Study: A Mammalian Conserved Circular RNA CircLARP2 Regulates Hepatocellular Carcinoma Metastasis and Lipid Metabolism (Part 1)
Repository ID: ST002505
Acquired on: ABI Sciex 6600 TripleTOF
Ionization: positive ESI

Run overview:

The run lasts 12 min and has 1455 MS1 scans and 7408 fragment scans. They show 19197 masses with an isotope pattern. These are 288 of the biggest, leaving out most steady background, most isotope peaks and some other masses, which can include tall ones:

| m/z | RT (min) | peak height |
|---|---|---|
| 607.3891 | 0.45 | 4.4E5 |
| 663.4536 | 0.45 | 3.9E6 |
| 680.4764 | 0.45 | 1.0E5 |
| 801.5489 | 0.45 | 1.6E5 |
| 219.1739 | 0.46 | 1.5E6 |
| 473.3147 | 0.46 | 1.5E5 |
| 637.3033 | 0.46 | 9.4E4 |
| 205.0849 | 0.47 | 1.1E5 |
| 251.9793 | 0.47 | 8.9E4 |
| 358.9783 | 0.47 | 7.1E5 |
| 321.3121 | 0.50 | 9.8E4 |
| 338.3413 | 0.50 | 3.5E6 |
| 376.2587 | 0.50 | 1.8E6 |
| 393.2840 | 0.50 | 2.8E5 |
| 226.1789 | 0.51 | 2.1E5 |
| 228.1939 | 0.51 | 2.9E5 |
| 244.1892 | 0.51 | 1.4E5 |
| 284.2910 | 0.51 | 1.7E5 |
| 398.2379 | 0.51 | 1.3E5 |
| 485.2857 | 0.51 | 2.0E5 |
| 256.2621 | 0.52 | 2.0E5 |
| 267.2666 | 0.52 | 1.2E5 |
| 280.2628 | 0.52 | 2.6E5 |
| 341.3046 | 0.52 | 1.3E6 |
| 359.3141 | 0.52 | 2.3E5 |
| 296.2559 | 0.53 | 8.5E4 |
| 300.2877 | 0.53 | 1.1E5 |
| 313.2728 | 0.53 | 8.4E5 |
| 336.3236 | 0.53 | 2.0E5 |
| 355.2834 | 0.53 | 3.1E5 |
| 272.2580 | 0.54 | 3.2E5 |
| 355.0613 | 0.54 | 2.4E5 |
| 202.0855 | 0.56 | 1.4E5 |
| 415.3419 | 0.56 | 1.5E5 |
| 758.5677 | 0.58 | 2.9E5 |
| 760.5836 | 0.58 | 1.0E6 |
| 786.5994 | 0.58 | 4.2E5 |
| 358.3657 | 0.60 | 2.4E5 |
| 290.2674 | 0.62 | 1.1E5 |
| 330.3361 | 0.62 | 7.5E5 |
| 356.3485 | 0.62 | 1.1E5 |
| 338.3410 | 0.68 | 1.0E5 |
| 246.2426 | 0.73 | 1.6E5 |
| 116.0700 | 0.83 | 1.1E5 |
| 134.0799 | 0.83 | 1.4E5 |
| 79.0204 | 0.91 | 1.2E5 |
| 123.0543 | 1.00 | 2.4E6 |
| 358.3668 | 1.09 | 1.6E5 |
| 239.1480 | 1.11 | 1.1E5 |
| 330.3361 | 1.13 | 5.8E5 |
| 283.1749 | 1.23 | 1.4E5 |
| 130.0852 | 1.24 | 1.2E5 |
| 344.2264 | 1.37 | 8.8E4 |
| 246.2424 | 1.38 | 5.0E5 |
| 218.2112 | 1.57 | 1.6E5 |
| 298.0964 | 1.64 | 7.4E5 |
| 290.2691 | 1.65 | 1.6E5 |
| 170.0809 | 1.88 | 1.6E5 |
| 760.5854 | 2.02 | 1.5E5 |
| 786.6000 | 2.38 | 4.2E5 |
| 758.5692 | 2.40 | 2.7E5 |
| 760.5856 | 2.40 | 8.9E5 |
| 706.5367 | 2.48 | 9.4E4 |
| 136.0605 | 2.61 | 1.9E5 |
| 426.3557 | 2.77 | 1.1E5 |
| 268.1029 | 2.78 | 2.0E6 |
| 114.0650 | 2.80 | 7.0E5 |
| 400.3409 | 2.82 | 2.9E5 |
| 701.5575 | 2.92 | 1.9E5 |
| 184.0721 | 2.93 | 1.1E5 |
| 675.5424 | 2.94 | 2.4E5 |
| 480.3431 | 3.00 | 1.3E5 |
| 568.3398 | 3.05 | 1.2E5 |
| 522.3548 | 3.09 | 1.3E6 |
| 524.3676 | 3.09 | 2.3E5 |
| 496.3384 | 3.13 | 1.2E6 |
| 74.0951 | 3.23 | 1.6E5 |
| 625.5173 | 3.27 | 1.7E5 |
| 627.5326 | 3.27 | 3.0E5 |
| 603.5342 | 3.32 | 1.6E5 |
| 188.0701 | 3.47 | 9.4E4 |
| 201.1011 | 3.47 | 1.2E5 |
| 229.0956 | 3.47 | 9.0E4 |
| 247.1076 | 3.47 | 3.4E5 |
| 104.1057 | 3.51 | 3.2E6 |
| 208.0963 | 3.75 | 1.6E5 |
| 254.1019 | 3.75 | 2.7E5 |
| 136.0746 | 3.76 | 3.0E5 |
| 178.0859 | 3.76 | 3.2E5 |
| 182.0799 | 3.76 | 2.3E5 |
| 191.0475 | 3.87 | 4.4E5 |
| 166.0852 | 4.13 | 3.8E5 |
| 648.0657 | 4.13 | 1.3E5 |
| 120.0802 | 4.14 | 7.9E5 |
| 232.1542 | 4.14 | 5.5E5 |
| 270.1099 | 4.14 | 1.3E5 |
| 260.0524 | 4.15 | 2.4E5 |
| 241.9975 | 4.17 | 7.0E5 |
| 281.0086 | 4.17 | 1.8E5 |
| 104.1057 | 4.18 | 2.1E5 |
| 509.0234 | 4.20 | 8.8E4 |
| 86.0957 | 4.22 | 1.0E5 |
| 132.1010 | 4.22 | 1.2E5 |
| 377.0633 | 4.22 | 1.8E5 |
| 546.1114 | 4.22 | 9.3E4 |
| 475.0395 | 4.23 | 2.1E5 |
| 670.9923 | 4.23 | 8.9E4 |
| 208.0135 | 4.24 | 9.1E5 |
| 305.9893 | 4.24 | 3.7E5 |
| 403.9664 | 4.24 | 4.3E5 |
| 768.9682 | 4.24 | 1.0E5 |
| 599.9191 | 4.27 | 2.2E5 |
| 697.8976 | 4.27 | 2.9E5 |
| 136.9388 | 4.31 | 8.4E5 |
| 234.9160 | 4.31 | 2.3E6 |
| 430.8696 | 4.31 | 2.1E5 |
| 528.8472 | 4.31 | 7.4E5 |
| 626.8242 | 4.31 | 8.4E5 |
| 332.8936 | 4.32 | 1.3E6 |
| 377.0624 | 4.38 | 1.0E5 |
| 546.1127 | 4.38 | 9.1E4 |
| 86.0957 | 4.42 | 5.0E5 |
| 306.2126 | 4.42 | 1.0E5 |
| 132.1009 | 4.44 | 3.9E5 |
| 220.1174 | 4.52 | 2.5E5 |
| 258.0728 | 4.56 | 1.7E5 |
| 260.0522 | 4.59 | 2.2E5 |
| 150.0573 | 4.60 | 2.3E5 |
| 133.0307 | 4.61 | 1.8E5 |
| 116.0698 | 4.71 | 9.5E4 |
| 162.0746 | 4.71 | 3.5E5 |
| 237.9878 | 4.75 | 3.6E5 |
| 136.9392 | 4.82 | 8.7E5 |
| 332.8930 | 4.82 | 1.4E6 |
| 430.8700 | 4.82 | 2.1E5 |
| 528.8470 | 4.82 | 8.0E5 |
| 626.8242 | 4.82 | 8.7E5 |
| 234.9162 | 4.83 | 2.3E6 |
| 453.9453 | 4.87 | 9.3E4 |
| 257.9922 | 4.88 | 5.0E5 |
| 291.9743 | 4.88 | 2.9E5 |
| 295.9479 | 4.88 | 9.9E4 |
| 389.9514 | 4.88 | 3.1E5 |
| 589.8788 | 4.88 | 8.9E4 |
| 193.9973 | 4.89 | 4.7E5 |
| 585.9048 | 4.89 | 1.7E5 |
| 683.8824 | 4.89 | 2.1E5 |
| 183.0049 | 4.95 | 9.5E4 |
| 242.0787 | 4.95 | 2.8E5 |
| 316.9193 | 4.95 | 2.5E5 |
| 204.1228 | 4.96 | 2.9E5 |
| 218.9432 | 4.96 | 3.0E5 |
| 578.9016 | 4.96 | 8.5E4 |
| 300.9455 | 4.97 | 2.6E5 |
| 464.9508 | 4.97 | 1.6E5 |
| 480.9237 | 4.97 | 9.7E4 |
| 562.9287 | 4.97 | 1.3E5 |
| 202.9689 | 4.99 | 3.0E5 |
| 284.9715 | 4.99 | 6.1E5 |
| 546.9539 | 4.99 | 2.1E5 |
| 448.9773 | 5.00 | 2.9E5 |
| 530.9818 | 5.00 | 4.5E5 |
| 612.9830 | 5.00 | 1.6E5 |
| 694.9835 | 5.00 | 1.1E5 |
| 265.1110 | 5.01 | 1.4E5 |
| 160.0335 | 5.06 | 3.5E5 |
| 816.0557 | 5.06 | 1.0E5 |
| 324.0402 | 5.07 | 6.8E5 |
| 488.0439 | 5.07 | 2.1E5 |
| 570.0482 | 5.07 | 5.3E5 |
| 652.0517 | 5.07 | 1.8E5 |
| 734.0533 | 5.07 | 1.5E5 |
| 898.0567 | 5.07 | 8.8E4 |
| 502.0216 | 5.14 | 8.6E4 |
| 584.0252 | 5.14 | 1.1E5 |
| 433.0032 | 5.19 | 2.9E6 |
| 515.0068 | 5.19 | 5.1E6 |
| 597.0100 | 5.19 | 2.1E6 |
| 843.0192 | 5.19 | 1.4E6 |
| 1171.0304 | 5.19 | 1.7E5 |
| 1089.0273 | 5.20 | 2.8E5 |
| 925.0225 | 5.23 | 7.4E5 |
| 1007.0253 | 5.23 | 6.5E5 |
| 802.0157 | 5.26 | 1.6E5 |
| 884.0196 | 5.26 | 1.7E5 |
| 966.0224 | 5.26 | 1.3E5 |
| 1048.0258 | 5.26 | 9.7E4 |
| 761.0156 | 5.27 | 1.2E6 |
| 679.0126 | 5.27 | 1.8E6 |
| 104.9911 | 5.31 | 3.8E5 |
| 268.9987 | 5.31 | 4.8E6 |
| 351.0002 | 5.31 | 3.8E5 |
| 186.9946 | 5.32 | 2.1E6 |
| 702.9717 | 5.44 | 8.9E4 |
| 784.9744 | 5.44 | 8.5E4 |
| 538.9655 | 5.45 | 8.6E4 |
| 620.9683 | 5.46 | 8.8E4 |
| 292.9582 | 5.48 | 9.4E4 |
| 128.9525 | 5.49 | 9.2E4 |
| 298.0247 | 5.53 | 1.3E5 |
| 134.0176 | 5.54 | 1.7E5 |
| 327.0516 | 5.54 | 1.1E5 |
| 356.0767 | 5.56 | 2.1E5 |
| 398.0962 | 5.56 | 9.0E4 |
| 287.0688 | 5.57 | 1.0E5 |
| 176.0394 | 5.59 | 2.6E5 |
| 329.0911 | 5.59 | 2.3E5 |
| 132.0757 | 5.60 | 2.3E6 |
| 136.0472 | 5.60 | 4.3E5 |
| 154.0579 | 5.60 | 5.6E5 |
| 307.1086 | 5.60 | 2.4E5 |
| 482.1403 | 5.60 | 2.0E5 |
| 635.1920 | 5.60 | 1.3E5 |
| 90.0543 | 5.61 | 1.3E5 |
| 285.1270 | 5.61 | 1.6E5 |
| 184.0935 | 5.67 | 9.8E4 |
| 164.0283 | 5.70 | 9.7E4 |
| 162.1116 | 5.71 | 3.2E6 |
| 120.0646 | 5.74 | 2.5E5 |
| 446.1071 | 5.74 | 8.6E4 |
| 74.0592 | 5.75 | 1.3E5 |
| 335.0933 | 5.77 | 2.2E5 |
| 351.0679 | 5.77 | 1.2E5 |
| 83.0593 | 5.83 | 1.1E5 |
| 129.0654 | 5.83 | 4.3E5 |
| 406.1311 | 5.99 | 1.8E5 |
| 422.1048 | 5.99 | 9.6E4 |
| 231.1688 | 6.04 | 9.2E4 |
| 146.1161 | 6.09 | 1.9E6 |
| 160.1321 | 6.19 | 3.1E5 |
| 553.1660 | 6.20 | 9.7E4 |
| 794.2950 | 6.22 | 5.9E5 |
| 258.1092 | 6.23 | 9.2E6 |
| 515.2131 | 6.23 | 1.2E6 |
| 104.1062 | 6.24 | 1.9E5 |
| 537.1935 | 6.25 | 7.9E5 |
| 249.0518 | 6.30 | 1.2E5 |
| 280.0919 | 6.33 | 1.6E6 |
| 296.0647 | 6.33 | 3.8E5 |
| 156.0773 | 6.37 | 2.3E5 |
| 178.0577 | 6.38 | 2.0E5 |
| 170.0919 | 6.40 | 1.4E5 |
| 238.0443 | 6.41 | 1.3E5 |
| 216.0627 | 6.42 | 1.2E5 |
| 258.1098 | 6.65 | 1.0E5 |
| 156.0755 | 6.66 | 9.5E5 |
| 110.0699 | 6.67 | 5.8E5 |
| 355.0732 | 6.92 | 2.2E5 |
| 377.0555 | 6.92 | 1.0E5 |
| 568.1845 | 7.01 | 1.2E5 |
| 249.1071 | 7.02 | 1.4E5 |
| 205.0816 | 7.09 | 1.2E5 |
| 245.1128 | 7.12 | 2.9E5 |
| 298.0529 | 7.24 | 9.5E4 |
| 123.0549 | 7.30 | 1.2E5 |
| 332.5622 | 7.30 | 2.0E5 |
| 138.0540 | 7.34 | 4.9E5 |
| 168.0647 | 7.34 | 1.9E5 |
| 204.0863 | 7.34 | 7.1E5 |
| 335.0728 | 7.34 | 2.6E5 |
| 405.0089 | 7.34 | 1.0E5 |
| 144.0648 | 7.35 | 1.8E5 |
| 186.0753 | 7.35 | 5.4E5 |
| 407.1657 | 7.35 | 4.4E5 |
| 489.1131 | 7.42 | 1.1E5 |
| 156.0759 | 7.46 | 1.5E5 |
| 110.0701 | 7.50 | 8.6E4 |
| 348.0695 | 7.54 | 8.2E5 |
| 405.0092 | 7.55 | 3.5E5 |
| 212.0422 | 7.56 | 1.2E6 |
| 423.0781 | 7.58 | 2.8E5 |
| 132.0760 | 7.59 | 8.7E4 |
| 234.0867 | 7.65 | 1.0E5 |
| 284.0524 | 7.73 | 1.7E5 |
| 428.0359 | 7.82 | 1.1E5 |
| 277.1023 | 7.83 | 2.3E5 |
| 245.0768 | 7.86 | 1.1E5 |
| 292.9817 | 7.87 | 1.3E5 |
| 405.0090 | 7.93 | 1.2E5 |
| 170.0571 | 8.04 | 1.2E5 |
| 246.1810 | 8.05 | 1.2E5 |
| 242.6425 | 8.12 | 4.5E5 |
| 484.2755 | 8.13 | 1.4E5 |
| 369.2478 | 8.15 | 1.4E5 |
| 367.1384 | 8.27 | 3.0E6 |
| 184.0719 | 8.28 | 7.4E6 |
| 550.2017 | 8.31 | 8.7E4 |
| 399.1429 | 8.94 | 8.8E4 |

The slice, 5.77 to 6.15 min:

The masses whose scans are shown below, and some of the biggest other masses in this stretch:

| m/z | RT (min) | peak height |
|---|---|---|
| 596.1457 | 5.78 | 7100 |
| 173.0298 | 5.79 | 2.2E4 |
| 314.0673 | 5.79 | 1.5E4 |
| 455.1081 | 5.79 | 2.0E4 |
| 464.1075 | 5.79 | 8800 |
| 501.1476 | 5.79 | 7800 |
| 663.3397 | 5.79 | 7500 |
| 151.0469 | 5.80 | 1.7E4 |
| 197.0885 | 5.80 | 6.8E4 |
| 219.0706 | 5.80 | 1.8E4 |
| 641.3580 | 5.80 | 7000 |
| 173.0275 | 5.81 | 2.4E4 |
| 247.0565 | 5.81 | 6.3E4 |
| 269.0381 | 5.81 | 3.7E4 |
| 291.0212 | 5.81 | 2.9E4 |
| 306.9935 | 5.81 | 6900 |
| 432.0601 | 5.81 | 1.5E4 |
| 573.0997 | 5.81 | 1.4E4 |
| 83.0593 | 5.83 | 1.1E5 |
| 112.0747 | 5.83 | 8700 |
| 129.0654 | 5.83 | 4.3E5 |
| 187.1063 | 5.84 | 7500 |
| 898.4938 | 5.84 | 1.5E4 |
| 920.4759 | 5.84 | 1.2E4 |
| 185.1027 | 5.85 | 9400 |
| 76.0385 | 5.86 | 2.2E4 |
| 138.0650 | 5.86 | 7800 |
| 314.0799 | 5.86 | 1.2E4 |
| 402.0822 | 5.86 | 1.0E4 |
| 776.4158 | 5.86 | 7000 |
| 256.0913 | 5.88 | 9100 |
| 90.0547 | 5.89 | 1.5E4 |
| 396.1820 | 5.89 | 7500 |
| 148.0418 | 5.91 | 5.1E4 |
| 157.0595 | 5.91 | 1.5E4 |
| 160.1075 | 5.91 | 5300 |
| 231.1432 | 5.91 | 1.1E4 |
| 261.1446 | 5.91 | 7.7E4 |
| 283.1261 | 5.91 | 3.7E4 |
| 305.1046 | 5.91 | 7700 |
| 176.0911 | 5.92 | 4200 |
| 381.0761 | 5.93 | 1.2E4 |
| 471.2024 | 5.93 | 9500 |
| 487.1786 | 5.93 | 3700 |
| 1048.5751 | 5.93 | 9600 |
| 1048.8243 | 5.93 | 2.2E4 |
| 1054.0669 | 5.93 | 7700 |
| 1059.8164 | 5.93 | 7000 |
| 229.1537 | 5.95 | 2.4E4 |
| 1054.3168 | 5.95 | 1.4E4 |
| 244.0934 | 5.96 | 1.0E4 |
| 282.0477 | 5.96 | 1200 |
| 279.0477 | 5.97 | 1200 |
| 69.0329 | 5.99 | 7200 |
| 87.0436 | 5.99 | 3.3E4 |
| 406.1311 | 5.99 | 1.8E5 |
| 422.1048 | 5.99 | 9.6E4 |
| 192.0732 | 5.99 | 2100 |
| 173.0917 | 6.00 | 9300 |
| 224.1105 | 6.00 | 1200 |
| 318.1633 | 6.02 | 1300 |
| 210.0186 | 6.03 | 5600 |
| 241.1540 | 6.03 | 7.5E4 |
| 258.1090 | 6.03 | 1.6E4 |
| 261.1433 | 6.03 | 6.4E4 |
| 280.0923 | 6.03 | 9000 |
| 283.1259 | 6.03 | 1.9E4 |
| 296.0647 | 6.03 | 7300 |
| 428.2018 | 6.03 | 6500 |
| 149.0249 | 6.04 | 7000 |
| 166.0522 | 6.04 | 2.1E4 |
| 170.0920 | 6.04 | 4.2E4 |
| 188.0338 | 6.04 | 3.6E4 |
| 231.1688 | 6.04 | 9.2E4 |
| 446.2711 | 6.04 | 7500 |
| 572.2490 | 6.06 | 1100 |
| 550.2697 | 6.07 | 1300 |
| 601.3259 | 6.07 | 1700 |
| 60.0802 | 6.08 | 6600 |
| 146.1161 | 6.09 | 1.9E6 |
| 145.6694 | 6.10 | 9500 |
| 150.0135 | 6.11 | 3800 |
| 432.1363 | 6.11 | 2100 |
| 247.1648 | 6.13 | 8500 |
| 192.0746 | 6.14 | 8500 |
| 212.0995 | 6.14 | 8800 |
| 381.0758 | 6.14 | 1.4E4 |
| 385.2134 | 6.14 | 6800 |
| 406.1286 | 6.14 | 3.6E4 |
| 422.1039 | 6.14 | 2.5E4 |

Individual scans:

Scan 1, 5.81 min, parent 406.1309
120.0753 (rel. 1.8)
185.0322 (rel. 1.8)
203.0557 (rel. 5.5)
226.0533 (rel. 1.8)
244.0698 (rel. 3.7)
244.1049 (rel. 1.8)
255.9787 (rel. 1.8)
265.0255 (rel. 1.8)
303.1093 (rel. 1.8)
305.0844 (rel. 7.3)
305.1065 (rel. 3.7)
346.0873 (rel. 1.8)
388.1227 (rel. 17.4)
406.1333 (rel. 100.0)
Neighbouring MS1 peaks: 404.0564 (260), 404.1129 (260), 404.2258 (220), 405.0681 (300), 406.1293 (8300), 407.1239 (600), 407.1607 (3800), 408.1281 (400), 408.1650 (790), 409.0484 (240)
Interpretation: [M+Na]+ of C14H25NO11; a weak lead is Gal.beta.1-4GlcNAc, CC(=O)NC1C(O)OC(CO)C(OC2OC(CO)C(O)C(O)C2O)C1O or something close to it. (p = 0.55).
Candidates for C14H25NO11 [M+Na]+, with the chance of each: Gal.beta.1-4GlcNAc, CC(=O)NC1C(O)OC(CO)C(OC2OC(CO)C(O)C(O)C2O)C1O (0.33); beta-Galf-(1->4)-GlcpNAc, CC(=O)NC1C(O)OC(CO)C(OC2OC(C(O)CO)C(O)C2O)C1O (0.04); other (0.63)
Peak formulas, by exact mass: 203.0557: C8H11O6+; 226.0533: C6H12NO8+; 303.1093: C13H19O8+; 305.1065: C9H21O11+; 388.1227: C14H23NNaO10+ (H2O lost); 406.1333: precursor

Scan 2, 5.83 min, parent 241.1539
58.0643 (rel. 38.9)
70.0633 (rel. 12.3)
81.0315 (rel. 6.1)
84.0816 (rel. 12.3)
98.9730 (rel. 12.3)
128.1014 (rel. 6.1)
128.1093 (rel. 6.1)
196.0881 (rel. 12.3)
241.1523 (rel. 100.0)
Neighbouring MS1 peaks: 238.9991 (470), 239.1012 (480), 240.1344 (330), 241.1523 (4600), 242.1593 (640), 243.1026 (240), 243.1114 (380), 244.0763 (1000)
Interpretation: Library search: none. Formula: undetermined. Low-mass fragments fit 84.0816 C5H10N+, 58.0643 C3H8N+. Often a marker: 84.0816 (lysine or pipecolate immonium); isomers are possible.

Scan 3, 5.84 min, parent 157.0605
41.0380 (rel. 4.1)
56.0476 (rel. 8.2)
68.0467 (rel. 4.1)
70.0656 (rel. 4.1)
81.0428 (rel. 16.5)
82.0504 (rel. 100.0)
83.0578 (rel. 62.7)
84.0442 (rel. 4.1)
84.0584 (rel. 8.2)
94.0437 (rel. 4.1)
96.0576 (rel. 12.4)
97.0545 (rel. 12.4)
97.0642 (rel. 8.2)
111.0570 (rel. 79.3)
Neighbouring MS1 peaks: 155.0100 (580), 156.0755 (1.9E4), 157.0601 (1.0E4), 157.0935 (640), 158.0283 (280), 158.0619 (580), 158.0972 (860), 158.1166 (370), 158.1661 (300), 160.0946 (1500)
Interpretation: Tentative composition C6H9N2O3+. The call may need more than this one scan.

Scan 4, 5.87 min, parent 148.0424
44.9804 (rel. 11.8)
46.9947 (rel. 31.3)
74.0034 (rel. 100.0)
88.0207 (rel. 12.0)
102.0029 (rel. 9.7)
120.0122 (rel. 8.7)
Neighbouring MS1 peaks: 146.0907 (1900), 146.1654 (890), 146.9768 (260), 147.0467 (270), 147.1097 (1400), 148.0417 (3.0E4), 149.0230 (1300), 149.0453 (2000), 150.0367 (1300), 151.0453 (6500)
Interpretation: The ion is C5H10NO2S+.

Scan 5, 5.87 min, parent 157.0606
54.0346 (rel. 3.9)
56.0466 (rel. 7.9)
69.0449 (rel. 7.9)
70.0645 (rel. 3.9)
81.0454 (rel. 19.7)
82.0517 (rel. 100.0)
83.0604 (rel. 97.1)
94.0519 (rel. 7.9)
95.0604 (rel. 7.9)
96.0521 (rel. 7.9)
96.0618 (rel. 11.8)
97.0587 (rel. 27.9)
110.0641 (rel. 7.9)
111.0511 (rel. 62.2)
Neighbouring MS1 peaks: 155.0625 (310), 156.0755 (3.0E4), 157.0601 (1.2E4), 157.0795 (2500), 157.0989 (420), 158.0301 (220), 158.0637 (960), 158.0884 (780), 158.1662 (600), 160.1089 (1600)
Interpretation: Likely O=C(O)C(O)Cc1c[nH]cn1 (C6H8N2O3, [M+H]+). (p = 0.78).
Candidates for C6H8N2O3 [M+H]+, with the chance of each: O=C(O)C(O)Cc1c[nH]cn1 (0.78); other (0.22)
Peak formulas, by exact mass: 69.0449: C3H5N2+ (C3H4O3 lost); 81.0454: C4H5N2+ (piece *Cc1c[nH]cn1); 83.0604: C4H7N2+ (piece *Cc1c[nH]cn1); 95.0604: C5H7N2+ (CH2O3 lost)

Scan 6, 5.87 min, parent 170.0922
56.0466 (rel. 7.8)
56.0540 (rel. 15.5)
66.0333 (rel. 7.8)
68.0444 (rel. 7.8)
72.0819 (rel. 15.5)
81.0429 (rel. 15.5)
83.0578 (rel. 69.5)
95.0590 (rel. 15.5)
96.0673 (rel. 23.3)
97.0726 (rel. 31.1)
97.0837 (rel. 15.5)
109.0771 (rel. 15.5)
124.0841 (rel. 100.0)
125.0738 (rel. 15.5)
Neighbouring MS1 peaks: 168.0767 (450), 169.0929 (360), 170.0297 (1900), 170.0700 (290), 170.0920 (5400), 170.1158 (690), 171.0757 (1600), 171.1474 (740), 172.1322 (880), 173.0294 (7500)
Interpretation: The ion is C7H12N3O2+. This scan alone may not settle the call.

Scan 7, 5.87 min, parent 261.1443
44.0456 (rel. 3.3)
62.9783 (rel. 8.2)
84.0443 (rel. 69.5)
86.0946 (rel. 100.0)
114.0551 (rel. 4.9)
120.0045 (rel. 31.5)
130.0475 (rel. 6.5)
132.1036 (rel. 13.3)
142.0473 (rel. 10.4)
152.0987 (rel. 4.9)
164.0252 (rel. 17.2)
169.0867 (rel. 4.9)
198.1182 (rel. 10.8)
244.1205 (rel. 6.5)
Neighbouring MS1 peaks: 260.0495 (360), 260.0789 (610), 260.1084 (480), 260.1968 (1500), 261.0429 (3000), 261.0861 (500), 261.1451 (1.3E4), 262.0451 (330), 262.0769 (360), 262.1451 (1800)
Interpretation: The ion is C11H21N2O5+. This scan alone may not settle the call. Much of the strong signal is not assigned to this ion.

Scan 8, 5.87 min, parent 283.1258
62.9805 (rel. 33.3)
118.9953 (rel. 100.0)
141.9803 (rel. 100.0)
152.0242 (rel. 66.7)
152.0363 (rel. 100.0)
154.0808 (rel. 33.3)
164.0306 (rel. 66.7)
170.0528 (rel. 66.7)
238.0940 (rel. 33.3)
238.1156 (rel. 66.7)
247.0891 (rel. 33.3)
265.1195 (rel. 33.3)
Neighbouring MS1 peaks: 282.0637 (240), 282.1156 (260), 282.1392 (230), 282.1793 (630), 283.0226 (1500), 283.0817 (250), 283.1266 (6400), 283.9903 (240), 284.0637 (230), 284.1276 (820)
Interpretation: The ion is C11H20N2NaO5+. This ion alone may not settle the call.

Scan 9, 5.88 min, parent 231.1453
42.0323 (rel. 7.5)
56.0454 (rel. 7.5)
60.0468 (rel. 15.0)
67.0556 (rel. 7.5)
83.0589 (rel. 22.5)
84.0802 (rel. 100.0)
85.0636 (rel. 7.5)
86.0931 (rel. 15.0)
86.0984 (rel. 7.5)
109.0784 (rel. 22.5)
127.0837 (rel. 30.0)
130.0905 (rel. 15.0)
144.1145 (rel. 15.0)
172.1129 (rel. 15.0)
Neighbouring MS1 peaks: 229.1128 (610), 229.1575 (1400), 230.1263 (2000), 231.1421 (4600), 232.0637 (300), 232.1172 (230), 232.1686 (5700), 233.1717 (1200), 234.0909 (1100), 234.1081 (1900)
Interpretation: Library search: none. Formula: undetermined. Low-mass fragments fit 84.0802 C5H10N+, 42.0323 C2H4N+. Often a marker: 84.0802 (lysine or pipecolate immonium); isomers are possible.

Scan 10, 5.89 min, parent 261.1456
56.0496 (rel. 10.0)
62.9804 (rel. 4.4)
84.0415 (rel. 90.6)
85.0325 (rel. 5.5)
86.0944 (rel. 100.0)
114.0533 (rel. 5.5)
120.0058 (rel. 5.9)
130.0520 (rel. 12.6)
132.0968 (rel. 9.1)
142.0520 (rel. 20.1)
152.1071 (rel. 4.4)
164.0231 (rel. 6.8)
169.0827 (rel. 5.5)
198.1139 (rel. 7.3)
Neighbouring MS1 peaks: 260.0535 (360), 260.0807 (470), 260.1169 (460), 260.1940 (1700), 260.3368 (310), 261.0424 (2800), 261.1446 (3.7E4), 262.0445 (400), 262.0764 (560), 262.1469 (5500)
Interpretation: The ion is C11H21N2O5+. This scan alone may not settle the call.

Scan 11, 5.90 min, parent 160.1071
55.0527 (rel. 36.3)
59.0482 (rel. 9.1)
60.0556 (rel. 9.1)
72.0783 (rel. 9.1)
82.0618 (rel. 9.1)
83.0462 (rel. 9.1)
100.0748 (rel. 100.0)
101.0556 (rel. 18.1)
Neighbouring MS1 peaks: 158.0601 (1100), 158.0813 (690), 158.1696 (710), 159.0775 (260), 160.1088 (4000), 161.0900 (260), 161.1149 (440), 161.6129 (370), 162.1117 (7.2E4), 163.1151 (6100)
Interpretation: Likely formula C6H13N3O2 ([M+H]+, ion C6H14N3O2+). (p = 0.98).
Candidates for C6H13N3O2 [M+H]+, with the chance of each: delta-guanidinovaleric acid, N=C(N)NCCCCC(=O)O (0.31); other (0.69)
Peak formulas, by exact mass: 55.0527: C4H7+; 59.0482: C3H7O+; 100.0748: C5H10NO+ (CH4N2O lost)

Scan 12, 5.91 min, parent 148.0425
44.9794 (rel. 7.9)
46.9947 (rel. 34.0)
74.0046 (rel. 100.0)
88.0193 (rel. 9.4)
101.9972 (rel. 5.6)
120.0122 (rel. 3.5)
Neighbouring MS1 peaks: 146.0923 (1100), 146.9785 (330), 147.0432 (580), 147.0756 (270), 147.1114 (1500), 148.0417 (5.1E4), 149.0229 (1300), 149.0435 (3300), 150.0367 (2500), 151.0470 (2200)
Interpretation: The ion is C5H10NO2S+. (p = 0.99). Class: Carboxylic acids and derivatives.
Peak formulas, by exact mass: 44.9794: CHS+; 46.9947: CH3S+; 74.0046: C2H4NS+ (C3H6O2 lost)

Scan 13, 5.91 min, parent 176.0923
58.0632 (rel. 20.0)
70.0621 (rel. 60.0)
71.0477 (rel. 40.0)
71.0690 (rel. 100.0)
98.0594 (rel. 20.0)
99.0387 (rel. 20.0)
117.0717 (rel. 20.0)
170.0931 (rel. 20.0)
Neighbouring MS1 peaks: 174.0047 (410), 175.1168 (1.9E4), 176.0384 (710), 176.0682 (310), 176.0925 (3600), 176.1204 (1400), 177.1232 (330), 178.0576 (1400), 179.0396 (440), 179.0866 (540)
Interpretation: Tentative composition C7H14NO4+. This scan alone may not settle the call.

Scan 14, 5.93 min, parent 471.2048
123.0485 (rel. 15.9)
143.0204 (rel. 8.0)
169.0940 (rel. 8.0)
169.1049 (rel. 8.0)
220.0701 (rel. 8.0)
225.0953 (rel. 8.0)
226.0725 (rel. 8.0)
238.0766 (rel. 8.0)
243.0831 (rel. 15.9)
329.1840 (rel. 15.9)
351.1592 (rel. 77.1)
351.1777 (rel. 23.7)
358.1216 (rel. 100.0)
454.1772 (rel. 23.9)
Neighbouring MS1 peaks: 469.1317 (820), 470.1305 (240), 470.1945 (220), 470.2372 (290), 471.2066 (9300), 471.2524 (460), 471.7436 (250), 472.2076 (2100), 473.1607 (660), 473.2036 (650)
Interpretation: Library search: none. Tentative formulas, best first: C24H31N4O4S+, score 0.53. The first would be C24H30N4O4S as [M+H]+. If C24H31N4O4S+: fragment formulas: 454.1772 C24H28N3O4S+, 358.1216 C18H20N3O3S+, 329.1840 C19H25N2O3+, 243.0831 C15H15OS+, 225.0953 C12H17O2S+, 220.0701 C10H10N3O3+, 169.1049 C10H17S+, 123.0485 C4H11O2S+. Neutral losses: NH3 to 454.1772.

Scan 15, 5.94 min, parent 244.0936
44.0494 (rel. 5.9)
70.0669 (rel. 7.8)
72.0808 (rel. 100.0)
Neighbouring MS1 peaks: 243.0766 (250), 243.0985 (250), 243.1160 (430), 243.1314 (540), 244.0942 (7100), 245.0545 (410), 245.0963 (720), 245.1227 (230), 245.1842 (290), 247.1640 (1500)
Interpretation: Tentatively CN(C)CCOP(=O)(O)OCC(O)CO (C7H18NO6P, [M+H]+). (p = 0.52).
Candidates for C7H18NO6P [M+H]+, with the chance of each: CN(C)CCOP(=O)(O)OCC(O)CO (0.52); other (0.48)
Peak formulas, by exact mass: 44.0494: C2H6N+; 72.0808: C4H10N+

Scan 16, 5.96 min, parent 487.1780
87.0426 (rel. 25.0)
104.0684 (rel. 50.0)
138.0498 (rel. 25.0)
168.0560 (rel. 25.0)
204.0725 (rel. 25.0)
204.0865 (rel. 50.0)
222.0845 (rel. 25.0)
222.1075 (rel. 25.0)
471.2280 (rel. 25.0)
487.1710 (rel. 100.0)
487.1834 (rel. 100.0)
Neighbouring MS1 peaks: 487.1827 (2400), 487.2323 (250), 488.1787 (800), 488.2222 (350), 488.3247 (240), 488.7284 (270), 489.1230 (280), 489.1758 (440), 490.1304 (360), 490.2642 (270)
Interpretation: Tentative composition C14H37N2O12P2+. This ion alone may not settle the call. (p = 0.63).
Peak formulas, by exact mass: 87.0426: C4H7O2+; 204.0865: C8H14NO5+; 487.1834: precursor

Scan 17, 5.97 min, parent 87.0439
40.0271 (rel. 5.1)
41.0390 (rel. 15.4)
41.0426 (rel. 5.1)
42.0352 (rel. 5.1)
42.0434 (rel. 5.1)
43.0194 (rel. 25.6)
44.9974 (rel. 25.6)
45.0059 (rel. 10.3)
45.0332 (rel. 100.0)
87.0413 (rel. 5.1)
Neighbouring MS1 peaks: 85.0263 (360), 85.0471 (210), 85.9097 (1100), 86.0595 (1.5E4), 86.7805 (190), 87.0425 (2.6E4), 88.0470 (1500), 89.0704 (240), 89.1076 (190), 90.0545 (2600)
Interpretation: Likely formula C4H6O2 ([M+H]+, ion C4H7O2+). (p = 0.99).
Candidates for C4H6O2 [M+H]+, with the chance of each: beta-Butyrolactone, CC1CC(=O)O1 (0.22); Crotonic acid, CC=CC(=O)O (0.07); CC(=O)C(C)=O (0.03); Vinyl acetate, C=COC(C)=O (0.03); other (0.65)
Peak formulas, by exact mass: 41.0390: C3H5+ (CH2O2 lost); 44.9974: CHO2+ (C3H6 lost); 45.0332: C2H5O+ (C2H2O lost)

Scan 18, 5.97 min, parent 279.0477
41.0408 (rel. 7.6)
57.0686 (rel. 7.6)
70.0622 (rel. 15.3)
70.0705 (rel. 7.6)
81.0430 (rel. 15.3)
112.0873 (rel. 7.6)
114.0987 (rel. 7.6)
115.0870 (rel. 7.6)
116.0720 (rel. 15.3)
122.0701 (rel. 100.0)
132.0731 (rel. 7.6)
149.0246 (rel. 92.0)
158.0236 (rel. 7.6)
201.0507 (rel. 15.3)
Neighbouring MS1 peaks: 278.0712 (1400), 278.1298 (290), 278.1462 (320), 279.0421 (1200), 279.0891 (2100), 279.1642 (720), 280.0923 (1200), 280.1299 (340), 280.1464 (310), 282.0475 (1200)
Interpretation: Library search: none. Formula: undetermined. Low-mass fragments fit 115.0870 C5H11N2O+, 57.0686 C4H9+.

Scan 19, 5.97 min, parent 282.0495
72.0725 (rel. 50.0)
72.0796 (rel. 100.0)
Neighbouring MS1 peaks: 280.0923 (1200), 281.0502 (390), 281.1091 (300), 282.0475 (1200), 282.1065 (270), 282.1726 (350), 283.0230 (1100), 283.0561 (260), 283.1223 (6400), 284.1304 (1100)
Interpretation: Appears at about the same time as scan 15, and together they fit one molecule, C7H18NO6P, as [M+H]+ there and [M+K]+ here. That would make the ion C7H18KNO6P+.
Peak formulas, by exact mass: 72.0796: C4H10N+

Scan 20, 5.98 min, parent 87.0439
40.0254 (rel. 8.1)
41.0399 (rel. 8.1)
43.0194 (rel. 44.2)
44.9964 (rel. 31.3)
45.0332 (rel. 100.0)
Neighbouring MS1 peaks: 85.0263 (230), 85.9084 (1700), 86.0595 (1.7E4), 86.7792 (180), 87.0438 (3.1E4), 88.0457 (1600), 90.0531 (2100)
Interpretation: Likely formula C4H6O2 ([M+H]+, ion C4H7O2+). (p = 0.99).
Candidates for C4H6O2 [M+H]+, with the chance of each: beta-Butyrolactone, CC1CC(=O)O1 (0.22); Crotonic acid, CC=CC(=O)O (0.07); CC(=O)C(C)=O (0.03); Vinyl acetate, C=COC(C)=O (0.03); other (0.65)
Peak formulas, by exact mass: 41.0399: C3H5+ (CH2O2 lost); 44.9964: CHO2+ (C3H6 lost); 45.0332: C2H5O+ (C2H2O lost)

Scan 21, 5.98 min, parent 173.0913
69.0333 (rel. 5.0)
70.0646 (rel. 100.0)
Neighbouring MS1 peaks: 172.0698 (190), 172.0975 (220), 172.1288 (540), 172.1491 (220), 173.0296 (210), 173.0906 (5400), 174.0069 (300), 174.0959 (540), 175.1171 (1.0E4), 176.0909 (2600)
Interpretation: The ion is C7H13N2O3+. (p = 0.92). Class: Carboxylic acids and derivatives.
Candidates for C7H12N2O3 [M+H]+, with the chance of each: Glycyl-L-proline, NCC(=O)N1CCCC1C(=O)O (0.34); H-pro-gly-oh, O=C(O)CNC(=O)C1CCCN1 (0.04); other (0.62)
Peak formulas, by exact mass: 69.0333: C4H5O+; 70.0646: C4H8N+

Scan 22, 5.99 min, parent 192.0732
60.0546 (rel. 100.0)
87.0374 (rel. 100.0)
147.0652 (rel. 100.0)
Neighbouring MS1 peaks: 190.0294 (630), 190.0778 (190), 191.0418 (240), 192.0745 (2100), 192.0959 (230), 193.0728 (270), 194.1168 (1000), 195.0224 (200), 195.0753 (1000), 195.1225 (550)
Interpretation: Tentative composition C7H11N3NaO2+. This ion alone may not settle the call.

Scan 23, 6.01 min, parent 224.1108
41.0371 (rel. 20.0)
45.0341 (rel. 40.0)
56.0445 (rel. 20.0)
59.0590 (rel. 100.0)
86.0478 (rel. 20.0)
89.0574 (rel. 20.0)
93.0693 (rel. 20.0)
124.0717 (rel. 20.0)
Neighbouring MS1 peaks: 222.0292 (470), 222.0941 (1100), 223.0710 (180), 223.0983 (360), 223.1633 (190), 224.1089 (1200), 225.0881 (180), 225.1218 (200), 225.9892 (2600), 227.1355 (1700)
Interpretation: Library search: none. Formula: undetermined. Low-mass fragments fit 59.0590 C2H7N2+, 45.0341 C2H5O+, 41.0371 C3H5+.

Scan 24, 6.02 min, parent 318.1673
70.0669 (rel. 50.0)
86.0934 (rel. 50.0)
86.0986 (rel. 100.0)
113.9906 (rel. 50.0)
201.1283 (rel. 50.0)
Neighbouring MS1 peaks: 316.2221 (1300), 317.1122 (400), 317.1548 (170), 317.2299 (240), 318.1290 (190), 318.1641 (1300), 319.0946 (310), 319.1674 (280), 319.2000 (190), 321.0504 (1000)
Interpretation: The ion is C13H24N3O6+. This scan alone may not settle the call. Much of the strong signal is not assigned to this ion.

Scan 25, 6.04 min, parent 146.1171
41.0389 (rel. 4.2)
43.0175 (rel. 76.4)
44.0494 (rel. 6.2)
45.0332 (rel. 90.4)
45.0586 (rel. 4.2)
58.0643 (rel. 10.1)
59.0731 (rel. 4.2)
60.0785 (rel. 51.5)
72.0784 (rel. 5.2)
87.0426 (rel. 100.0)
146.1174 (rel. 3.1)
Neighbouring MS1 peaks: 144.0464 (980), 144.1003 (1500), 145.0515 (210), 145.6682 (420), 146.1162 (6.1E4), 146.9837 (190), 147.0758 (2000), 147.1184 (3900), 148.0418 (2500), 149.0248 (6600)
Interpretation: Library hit: Deoxycarnitine; C7H15NO2; [M+H]+; C[N+](C)(C)CCCC(=O)[O-]. Isomers are not excluded. Class: Lipids and lipid-like molecules > Fatty Acyls.
Peak formulas, by exact mass: 41.0389: C3H5+; 43.0175: C2H3O+; 44.0494: C2H6N+; 45.0332: C2H5O+; 58.0643: C3H8N+ dimethyliminium; 87.0426: C4H7O2+ (C3H9N lost); 146.1174: precursor

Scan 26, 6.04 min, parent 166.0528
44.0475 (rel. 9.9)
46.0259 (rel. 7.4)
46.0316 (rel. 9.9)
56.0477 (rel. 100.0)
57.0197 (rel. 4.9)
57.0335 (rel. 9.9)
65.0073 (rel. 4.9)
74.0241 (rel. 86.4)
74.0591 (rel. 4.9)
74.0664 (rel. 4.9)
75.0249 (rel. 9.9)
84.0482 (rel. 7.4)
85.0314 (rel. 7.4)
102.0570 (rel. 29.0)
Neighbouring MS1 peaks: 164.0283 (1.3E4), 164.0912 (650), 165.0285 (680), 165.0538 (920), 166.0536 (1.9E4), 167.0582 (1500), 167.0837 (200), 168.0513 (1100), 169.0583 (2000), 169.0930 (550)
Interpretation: The ion is C5H12NO3S+. This scan alone may not settle the call.

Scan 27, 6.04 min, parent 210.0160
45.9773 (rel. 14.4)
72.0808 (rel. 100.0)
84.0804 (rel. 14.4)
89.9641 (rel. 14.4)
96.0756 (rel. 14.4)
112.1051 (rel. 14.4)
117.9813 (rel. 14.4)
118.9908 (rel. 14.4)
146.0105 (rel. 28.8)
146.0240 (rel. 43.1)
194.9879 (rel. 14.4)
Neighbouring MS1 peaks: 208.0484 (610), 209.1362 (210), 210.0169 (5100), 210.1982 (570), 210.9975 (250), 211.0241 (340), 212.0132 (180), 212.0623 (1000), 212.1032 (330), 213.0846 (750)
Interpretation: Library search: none. Formula: undetermined.

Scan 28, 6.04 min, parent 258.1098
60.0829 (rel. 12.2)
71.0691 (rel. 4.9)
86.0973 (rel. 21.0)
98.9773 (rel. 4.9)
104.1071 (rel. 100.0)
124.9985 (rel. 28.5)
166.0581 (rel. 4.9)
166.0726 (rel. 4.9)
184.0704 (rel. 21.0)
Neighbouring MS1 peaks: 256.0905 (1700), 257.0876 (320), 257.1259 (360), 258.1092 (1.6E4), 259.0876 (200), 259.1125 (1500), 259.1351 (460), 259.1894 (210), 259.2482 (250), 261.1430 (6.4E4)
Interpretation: Glycero-3-phosphocholine, C8H20NO6P, [M+H]+, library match (level 2). SMILES C[N+](C)(C)CCOP(=O)([O-])OCC(O)CO. Belongs to Lipids and lipid-like molecules / Glycerophospholipids.
Peak formulas, by exact mass: 86.0973: C5H12N+; 104.1071: C5H14NO+; 124.9985: C2H6O4P+

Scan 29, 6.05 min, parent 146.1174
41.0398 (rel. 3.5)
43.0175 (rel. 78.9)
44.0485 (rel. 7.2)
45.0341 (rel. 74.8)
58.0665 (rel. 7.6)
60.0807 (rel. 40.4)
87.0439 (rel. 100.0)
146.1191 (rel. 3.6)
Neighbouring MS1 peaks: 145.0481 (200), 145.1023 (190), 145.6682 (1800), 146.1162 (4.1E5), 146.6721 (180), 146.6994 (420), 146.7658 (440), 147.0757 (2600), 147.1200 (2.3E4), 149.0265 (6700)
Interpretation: Putatively Deoxycarnitine (C7H16NO2, [M]+): C[N+](C)(C)CCCC(=O)O.
Peak formulas, by exact mass: 41.0398: C3H5+; 43.0175: C2H3O+; 44.0485: C2H6N+; 45.0341: C2H5O+; 60.0807: C3H10N+ protonated trimethylamine; 87.0439: C4H7O2+ (piece *CCCC(=O)O)

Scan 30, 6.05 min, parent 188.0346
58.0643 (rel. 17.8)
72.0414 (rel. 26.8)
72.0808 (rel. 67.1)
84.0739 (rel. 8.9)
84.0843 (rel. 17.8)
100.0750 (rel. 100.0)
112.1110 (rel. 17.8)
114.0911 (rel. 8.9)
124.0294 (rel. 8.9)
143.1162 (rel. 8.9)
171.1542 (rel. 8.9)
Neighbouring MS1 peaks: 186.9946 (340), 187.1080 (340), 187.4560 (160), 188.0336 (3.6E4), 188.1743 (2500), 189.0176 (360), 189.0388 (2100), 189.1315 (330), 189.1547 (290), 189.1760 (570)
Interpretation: Comes out with scan 26, and the two masses fit one molecule, C5H11NO3S, as [M+H]+ there and [M+Na]+ here. Tentatively Methionine sulfoxide, C[S+]([O-])CCC(N)C(=O)O (C5H11NO3S, [M+Na]+). (p = 0.67). Class: Carboxylic acids and derivatives. This ion alone may not settle the call.
Peak formulas, by exact mass: 58.0643: C3H8N+; 72.0808: C4H10N+; 100.0750: C5H10NO+ (HNaO2S lost)

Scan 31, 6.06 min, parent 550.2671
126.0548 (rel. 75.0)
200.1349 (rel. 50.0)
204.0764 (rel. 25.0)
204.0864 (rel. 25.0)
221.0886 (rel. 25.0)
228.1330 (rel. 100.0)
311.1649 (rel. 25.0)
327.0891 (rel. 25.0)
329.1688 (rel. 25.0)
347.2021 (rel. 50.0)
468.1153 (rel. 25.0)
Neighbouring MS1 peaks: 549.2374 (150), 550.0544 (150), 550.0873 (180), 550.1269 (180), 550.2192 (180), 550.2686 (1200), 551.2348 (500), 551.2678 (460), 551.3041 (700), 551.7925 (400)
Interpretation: Likely formula C22H39N5O11 ([M+H]+, ion C22H40N5O11+). This scan alone may not settle the call. (p = 0.76) The spectrum may be mixed.
Peak formulas, by exact mass: 126.0548: C6H8NO2+; 204.0764: C10H10N3O2+; 221.0886: C6H13N4O5+; 228.1330: C10H18N3O3+; 327.0891: C11H19O11+

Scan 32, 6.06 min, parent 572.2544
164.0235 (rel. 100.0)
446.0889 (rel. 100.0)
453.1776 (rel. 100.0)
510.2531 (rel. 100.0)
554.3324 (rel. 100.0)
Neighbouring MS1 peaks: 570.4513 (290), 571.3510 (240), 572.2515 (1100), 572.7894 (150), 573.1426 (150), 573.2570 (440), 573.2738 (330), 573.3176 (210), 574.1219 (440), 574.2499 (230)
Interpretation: Elutes with scan 31, and the two masses fit one molecule, C22H39N5O11, as [M+H]+ there and [M+Na]+ here. That would make the ion C22H39N5NaO11+.
Peak formulas, by exact mass: 510.2531: C21H37N5NaO8+ (CH2O3 lost)

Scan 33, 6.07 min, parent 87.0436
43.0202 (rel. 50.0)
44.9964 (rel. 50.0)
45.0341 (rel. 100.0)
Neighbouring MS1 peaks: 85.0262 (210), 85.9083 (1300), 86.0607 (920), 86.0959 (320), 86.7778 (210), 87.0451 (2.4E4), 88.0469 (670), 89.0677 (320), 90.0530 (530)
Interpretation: Likely formula C4H6O2 ([M+H]+, ion C4H7O2+). (p = 0.98).
Candidates for C4H6O2 [M+H]+, with the chance of each: beta-Butyrolactone, CC1CC(=O)O1 (0.11); Crotonic acid, CC=CC(=O)O (0.07); CC(=O)C(C)=O (0.03); Vinyl acetate, C=COC(C)=O (0.03); other (0.76)
Peak formulas, by exact mass: 44.9964: CHO2+ (C3H6 lost); 45.0341: C2H5O+ (C2H2O lost)

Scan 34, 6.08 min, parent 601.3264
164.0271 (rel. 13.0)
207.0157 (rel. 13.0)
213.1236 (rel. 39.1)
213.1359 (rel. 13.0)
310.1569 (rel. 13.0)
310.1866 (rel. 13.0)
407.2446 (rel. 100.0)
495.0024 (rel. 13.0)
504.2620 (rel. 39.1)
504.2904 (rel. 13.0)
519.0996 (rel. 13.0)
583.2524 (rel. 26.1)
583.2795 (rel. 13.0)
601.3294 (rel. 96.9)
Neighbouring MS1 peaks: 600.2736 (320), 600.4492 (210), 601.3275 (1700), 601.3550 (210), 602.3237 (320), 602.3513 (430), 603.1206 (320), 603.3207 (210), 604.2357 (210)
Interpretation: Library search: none. Tentative formulas, best first: C36H45N2O6+, score 0.16.

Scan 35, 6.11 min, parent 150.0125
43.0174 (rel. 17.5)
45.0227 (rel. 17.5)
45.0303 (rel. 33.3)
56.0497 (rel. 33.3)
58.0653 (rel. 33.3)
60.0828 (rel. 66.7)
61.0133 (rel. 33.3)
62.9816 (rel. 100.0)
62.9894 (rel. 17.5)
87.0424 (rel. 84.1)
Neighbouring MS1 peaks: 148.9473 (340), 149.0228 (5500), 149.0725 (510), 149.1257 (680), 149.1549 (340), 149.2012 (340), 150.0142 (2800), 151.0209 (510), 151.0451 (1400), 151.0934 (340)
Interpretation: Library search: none. Formula: undetermined.

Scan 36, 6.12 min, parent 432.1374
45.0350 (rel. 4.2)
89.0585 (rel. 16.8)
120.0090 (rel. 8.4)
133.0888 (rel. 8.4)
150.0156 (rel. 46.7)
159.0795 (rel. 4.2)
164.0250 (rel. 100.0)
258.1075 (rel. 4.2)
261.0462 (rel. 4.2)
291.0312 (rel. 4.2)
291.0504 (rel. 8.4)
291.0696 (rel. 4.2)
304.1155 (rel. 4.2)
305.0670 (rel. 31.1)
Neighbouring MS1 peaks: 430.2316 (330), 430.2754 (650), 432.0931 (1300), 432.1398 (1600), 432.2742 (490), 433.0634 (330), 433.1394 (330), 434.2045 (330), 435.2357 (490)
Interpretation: Tentative composition C15H27KN3O9+. This ion alone may not settle the call. (p = 0.70) The spectrum may be mixed.
Peak formulas, by exact mass: 89.0585: C4H9O2+; 159.0795: C11H11O+; 261.0462: C7H14KN2O6+; 291.0696: C11H15O9+

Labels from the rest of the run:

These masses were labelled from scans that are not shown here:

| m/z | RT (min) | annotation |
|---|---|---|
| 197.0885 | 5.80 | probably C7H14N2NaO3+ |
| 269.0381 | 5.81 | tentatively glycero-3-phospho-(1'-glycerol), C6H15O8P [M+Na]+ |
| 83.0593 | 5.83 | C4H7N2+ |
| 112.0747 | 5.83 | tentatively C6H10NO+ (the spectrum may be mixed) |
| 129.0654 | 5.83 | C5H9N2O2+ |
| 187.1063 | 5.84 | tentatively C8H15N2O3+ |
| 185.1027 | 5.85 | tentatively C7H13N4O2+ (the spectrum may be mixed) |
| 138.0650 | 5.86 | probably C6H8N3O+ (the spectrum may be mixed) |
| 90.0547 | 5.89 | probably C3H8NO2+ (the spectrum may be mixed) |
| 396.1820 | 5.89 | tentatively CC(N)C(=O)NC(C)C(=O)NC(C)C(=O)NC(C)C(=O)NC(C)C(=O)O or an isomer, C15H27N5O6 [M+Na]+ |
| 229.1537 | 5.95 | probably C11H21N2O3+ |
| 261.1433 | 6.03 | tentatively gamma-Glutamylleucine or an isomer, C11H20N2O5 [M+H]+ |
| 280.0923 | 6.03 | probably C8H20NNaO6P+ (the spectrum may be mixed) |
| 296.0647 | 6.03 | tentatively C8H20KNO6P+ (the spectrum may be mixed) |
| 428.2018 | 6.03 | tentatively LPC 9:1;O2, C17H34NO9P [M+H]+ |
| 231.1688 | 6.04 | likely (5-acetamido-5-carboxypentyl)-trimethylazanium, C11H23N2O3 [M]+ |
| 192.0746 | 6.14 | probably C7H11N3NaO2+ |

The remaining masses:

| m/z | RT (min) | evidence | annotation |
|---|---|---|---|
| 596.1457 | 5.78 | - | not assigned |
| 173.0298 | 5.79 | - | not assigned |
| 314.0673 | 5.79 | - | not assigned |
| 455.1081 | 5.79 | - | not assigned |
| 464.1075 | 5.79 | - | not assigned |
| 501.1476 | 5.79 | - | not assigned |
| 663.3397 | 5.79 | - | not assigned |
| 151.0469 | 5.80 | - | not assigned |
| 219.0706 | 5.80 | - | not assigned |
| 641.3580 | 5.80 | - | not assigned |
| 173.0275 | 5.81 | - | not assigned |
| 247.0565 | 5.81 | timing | probably [M+H]+ of the molecule that gives 269.0381 (tentatively glycero-3-phospho-(1'-glycerol)) |
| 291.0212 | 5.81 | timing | probably [M+2Na-H]+ of the molecule that gives 269.0381 (tentatively glycero-3-phospho-(1'-glycerol)) |
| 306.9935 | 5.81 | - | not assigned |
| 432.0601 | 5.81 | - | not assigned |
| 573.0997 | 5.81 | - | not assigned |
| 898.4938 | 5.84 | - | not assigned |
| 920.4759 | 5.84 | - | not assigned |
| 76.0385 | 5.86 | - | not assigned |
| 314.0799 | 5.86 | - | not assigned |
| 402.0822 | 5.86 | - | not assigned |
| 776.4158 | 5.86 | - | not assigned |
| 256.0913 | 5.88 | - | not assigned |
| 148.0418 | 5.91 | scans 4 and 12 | probably C5H10NO2S+ |
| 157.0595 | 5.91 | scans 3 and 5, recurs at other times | likely O=C(O)C(O)Cc1c[nH]cn1, C6H8N2O3 [M+H]+ (perhaps background, or a peak's tail) |
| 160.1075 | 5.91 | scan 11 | probably C6H13N3O2 [M+H]+ |
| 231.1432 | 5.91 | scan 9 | not assigned |
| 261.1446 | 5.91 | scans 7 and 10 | probably C11H21N2O5+ (the spectrum may be mixed) |
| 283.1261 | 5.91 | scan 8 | probably C11H20N2NaO5+ |
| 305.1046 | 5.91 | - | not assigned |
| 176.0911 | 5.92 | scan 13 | tentatively C7H14NO4+ |
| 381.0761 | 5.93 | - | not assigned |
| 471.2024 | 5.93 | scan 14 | not assigned |
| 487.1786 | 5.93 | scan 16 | tentatively C14H37N2O12P2+ |
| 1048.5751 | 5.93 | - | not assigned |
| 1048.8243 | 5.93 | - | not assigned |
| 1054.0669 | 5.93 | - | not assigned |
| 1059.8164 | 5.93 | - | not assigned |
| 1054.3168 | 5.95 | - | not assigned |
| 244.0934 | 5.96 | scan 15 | tentatively CN(C)CCOP(=O)(O)OCC(O)CO, C7H18NO6P [M+H]+ |
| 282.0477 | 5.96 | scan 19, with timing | probably [M+K]+ of the molecule that gives 244.0934 (tentatively CN(C)CCOP(=O)(O)OCC(O)CO) |
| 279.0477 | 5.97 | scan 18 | not assigned |
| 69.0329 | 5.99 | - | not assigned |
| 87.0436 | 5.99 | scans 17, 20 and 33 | probably C4H6O2 [M+H]+ |
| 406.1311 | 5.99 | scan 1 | tentatively Gal.beta.1-4GlcNAc or an isomer, C14H25NO11 [M+Na]+ |
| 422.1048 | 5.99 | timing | probably [M+K]+ of the molecule that gives 406.1311 (tentatively Gal.beta.1-4GlcNAc or an isomer) |
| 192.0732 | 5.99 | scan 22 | tentatively C7H11N3NaO2+ |
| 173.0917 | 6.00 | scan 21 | C7H13N2O3+ |
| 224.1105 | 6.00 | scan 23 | not assigned |
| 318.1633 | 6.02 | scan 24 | probably C13H24N3O6+ (the spectrum may be mixed) |
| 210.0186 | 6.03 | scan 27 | not assigned |
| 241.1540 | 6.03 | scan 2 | not assigned |
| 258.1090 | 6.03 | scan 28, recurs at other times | putatively Glycero-3-phosphocholine, C8H20NO6P [M+H]+ (perhaps background, or a peak's tail) |
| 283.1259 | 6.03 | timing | probably [M+Na]+ of the molecule that gives 261.1433 (tentatively gamma-Glutamylleucine or an isomer) |
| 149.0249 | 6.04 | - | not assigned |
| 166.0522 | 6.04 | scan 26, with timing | probably [M+H]+ of the molecule that gives 188.0338 (tentatively Methionine sulfoxide) |
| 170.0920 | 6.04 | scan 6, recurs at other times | probably C7H12N3O2+ (perhaps background, or a peak's tail) |
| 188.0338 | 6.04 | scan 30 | tentatively Methionine sulfoxide, C5H11NO3S [M+Na]+ |
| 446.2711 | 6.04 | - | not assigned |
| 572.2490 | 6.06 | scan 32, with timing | probably [M+Na]+ of the molecule that gives 550.2697 (C22H39N5O11) |
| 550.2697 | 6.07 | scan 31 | probably C22H39N5O11 [M+H]+ (the spectrum may be mixed) |
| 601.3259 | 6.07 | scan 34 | not assigned |
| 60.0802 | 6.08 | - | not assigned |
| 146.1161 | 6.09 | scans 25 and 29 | putatively Deoxycarnitine, C7H15NO2 [M+H]+ |
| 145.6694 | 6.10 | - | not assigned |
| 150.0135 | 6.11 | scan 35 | not assigned |
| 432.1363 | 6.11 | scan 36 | tentatively C15H27KN3O9+ (the spectrum may be mixed) |
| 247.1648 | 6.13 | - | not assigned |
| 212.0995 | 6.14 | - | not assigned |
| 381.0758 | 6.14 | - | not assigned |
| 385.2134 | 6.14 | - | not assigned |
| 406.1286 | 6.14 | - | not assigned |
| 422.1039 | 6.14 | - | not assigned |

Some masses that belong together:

- At 5.81 min, 3 masses probably come from one molecule, tentatively glycero-3-phospho-(1'-glycerol) (C6H15O8P): 269.0381 [M+Na]+, 247.0565 [M+H]+ and 291.0212 [M+2Na-H]+.
- At 5.96 min, 2 masses probably come from one molecule, tentatively CN(C)CCOP(=O)(O)OCC(O)CO (C7H18NO6P): 244.0934 [M+H]+ and 282.0477 [M+K]+.
- At 5.99 min, 2 masses probably come from one molecule, tentatively Gal.beta.1-4GlcNAc or an isomer (C14H25NO11): 406.1311 [M+Na]+ and 422.1048 [M+K]+.
- At 6.03 min, 2 masses probably come from one molecule, tentatively gamma-Glutamylleucine or an isomer (C11H20N2O5): 261.1433 [M+H]+ and 283.1259 [M+Na]+.
- At 6.04 min, 2 masses probably come from one molecule, tentatively Methionine sulfoxide (C5H11NO3S): 188.0338 [M+Na]+ and 166.0522 [M+H]+.
- At 6.07 min, 2 masses probably come from one molecule, C22H39N5O11: 550.2697 [M+H]+ and 572.2490 [M+Na]+.